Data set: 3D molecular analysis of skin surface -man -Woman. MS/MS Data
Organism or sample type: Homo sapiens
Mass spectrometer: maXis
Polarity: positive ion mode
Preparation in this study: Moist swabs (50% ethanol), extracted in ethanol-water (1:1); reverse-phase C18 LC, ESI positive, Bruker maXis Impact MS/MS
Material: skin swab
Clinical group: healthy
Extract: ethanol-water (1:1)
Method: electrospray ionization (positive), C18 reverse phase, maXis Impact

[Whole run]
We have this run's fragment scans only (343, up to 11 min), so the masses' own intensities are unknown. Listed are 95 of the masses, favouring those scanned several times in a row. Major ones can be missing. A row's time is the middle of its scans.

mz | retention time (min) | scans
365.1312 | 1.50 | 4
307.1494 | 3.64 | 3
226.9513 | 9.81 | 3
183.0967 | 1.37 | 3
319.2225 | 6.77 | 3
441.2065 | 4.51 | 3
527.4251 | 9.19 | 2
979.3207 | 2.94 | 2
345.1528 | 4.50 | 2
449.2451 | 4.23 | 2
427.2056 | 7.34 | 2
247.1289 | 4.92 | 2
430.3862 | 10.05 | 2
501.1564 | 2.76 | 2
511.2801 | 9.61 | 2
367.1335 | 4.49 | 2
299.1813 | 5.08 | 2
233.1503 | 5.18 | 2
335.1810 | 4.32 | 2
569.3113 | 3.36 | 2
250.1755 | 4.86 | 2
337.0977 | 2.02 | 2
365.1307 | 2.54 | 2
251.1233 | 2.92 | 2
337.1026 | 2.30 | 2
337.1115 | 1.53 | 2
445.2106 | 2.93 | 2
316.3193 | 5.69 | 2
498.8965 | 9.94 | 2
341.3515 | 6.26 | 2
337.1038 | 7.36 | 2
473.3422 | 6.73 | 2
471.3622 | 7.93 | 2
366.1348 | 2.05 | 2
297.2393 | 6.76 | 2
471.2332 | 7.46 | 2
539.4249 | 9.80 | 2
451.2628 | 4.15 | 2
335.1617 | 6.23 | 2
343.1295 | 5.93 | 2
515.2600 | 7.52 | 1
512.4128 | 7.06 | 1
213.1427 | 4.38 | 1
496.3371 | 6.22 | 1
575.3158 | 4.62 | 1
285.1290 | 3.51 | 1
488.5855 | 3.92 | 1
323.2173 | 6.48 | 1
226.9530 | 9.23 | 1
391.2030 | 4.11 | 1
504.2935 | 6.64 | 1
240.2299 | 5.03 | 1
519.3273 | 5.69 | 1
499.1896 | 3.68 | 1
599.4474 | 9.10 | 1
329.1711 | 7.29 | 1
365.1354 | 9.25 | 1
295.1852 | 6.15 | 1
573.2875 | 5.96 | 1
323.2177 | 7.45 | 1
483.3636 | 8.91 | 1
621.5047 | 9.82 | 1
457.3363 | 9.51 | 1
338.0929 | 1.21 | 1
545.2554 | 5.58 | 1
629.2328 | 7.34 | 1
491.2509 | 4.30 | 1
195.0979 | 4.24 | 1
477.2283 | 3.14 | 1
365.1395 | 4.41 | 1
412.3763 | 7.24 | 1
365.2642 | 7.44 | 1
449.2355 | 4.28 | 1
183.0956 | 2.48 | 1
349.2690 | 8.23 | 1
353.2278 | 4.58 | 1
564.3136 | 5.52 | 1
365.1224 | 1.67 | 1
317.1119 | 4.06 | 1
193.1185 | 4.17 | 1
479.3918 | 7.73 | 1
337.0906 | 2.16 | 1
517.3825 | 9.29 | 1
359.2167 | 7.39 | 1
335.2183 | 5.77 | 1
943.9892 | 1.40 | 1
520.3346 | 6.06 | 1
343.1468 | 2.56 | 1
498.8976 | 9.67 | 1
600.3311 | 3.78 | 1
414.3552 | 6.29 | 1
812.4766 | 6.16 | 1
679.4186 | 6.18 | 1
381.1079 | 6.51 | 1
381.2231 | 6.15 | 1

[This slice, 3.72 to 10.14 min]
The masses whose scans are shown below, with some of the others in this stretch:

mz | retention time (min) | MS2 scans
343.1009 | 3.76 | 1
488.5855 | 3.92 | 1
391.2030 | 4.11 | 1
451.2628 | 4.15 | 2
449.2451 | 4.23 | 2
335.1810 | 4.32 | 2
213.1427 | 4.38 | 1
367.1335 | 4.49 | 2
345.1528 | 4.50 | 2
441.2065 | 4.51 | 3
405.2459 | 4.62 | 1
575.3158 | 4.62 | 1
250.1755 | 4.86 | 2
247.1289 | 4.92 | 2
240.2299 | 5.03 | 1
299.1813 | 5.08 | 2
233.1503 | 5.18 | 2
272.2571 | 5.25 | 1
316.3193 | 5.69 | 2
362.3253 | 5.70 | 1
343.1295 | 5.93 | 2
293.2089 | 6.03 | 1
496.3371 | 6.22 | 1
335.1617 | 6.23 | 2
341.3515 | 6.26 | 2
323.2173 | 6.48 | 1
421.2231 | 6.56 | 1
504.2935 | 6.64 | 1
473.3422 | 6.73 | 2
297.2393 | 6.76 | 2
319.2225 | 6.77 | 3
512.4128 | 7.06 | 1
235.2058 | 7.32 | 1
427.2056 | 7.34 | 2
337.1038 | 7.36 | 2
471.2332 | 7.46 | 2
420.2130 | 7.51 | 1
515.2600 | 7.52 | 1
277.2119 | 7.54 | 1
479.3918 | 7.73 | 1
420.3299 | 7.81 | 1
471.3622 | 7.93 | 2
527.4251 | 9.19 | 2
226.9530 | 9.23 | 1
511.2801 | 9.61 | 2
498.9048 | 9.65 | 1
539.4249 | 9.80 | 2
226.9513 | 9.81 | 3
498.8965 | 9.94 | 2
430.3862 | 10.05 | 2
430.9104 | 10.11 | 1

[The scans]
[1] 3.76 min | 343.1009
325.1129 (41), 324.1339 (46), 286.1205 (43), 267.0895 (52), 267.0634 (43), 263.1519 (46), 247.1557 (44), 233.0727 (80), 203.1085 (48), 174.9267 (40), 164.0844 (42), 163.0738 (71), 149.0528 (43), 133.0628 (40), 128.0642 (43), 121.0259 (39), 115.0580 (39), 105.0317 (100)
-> Ion formula probably C15H19O9+. This spectrum alone may not be enough to confirm it. Some main peaks are unassigned, so the spectrum may be mixed.

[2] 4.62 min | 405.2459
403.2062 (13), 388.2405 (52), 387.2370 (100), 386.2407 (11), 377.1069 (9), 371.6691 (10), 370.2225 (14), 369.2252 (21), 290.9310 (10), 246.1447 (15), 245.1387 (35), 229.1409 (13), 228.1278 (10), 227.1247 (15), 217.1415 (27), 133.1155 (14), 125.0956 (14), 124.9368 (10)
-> Ion formula probably C20H37O8+.
Peaks:
  125.0956: C8H13O+
  217.1415: C11H21O4+
  245.1387: C12H21O5+
  369.2252: C20H33O6+ (2 H2O lost)
  387.2370: C20H35O7+ (H2O lost)

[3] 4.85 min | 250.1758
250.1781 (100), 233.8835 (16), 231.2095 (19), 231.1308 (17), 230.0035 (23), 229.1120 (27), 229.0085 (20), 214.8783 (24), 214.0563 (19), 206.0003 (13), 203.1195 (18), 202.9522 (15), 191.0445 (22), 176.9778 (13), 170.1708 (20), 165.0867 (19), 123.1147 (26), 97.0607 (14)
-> Ion formula probably C13H25NNaO2+. Another ion of the same compound would help confirm this. Some main peaks are unassigned, so the spectrum may be mixed.

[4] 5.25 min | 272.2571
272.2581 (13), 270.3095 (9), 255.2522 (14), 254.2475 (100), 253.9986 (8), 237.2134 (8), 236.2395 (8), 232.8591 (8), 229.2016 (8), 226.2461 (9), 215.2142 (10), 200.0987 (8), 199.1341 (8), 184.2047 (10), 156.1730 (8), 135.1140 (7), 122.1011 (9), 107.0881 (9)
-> Ion formula probably C16H34NO2+. (p = 0.77).
Peaks:
  184.2047: C12H26N+ (C4H8O2 lost)
  236.2395: C16H30N+ (2 H2O lost)
  254.2475: C16H32NO+ (H2O lost)
  272.2581: C16H34NO2+ precursor

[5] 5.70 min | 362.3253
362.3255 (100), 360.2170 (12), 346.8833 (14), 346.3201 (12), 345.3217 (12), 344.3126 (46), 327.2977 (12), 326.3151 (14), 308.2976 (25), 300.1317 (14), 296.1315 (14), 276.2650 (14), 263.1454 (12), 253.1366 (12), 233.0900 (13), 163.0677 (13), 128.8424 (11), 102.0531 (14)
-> Ion formula probably C20H44NO4+. Another ion of the same compound would help confirm this.

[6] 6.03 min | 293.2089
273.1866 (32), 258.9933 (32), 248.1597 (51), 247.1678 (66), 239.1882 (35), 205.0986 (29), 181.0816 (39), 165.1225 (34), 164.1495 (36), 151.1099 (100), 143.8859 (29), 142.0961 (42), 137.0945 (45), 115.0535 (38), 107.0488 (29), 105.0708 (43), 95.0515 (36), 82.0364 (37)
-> Ion formula probably C18H29O3+. This scan alone may not settle the call. Some main peaks are unassigned, so the spectrum may be mixed.

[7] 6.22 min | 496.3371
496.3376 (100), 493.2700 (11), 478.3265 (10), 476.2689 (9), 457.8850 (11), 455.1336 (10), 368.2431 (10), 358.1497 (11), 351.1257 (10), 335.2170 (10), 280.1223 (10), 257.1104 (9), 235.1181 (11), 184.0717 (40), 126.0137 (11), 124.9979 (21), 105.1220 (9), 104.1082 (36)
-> Ion formula probably C24H51NO7P+.

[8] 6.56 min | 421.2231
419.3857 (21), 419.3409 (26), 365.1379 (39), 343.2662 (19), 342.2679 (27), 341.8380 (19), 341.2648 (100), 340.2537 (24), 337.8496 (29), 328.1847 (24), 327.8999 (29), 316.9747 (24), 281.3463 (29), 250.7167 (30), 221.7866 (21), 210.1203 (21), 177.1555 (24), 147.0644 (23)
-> Ion formula probably C18H38NaO7S+. Some main peaks are unassigned, so the spectrum may be mixed.

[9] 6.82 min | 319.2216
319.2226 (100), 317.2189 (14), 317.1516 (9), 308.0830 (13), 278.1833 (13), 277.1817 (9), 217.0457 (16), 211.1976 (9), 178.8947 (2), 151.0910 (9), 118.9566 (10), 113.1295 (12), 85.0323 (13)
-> Ion formula probably C18H32NaO3+. Another ion of the same compound would help confirm this.

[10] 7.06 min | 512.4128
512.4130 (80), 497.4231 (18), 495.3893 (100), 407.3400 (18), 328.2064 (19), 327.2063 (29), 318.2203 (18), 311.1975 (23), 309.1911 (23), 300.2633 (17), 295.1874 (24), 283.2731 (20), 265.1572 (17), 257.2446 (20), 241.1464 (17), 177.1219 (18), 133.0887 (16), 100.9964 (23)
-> The ion is C26H58NO8+. This scan alone may not settle the call. Some main peaks are unassigned, so the spectrum may be mixed.

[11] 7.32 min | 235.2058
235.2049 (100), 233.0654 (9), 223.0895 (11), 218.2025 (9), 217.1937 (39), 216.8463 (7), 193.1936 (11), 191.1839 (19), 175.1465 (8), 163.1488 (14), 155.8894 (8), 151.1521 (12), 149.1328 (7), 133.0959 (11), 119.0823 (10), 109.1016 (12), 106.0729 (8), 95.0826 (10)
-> Ion formula probably C16H27O+.

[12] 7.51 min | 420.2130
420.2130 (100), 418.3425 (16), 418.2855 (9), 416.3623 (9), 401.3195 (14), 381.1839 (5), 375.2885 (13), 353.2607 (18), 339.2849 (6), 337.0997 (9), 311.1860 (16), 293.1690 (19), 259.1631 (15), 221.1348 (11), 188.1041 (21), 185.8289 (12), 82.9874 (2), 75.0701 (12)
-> Ion formula probably C24H31NNaO4+. Another ion of the same compound would help confirm this.

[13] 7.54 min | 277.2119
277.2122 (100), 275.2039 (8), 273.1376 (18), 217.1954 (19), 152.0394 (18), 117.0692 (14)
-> Ion formula probably C16H30NaO2+. Another ion of the same compound would help confirm this.

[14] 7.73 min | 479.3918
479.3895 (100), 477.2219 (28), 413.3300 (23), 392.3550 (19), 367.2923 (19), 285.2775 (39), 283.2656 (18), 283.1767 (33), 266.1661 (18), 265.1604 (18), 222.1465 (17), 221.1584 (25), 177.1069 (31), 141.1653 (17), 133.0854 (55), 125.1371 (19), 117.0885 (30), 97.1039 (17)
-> Ion formula probably C26H55O7+. Some main peaks are unassigned, so the spectrum may be mixed.

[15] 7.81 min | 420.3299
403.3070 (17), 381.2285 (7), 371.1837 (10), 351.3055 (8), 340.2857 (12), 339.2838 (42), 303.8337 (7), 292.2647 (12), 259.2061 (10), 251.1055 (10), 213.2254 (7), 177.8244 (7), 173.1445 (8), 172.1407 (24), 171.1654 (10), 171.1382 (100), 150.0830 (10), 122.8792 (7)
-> Tentatively Triethylene glycol bis(2-ethylhexanoate), CCCCC(CC)C(=O)OCCOCCOCCOC(=O)C(CC)CCCC or a related isomer (C22H42O6, [M+NH4]+). (p = 0.60).
Candidates for C22H42O6 [M+NH4]+, with the chance of each:
  Triethylene glycol bis(2-ethylhexanoate), CCCCC(CC)C(=O)OCCOCCOCCOC(=O)C(CC)CCCC 0.43
  not listed 0.57
Peaks:
  171.1382: C10H19O2+
  292.2647: C19H34NO+
  403.3070: C22H43O6+ (NH3 lost)

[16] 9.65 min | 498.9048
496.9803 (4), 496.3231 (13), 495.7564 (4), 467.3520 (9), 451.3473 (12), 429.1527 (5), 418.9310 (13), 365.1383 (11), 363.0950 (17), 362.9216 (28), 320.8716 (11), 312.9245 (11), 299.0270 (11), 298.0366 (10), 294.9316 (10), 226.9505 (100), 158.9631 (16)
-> Likely salt cluster ion. This scan alone may not settle the call. (p = 0.65)

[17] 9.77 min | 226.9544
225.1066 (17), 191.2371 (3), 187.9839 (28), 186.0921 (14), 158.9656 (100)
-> Likely salt cluster ion. (p = 0.65)

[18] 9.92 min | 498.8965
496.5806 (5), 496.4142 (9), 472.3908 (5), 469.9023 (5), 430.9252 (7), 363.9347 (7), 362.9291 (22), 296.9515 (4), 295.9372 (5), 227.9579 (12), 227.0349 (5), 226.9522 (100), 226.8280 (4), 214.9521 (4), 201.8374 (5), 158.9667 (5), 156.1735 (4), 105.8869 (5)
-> Likely inorganic or metal-containing ion. (p = 0.65)

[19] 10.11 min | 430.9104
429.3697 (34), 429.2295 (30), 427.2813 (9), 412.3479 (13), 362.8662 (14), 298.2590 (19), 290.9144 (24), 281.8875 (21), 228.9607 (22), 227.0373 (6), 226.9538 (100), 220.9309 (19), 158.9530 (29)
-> Likely salt cluster ion. (p = 0.65)

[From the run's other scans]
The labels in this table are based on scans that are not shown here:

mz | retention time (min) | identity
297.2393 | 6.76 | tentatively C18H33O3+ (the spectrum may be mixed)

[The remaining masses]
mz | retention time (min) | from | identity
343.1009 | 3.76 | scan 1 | tentatively C15H19O9+ (the spectrum may be mixed)
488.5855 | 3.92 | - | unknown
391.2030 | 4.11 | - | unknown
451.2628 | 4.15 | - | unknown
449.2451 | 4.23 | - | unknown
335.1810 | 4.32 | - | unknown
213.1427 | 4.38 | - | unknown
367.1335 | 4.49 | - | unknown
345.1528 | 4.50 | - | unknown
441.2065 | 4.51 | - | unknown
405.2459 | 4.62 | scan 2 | tentatively C20H37O8+
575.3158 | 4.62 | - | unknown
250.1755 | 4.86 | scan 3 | tentatively C13H25NNaO2+ (the spectrum may be mixed)
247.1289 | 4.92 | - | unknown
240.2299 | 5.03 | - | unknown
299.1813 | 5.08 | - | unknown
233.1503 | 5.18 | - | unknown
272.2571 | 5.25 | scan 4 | tentatively C16H34NO2+
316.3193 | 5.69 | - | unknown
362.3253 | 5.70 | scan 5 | tentatively C20H44NO4+
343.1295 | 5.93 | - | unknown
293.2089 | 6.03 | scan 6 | tentatively C18H29O3+ (the spectrum may be mixed)
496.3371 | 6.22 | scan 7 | tentatively C24H51NO7P+
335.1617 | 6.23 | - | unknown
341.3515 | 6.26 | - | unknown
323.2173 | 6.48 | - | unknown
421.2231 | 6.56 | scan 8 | tentatively C18H38NaO7S+ (the spectrum may be mixed)
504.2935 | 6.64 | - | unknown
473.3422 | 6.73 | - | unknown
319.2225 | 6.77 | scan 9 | tentatively C18H32NaO3+
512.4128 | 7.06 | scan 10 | probably C26H58NO8+ (the spectrum may be mixed)
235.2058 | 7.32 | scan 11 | tentatively C16H27O+
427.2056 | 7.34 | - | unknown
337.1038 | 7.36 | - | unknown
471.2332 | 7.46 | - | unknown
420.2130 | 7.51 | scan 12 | tentatively C24H31NNaO4+
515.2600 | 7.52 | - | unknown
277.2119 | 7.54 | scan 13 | tentatively C16H30NaO2+
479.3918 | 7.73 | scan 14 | tentatively C26H55O7+ (the spectrum may be mixed)
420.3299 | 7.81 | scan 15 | tentatively Triethylene glycol bis(2-ethylhexanoate) or an isomer, C22H42O6 [M+NH4]+, usually a lab contaminant
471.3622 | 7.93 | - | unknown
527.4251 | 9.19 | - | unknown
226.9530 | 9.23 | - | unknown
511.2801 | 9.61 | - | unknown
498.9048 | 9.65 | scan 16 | probably a salt cluster ion
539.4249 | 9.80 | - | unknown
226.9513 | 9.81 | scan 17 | probably a salt cluster ion
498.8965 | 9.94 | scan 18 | probably an inorganic or metal-containing ion
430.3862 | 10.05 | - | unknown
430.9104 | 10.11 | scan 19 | probably a salt cluster ion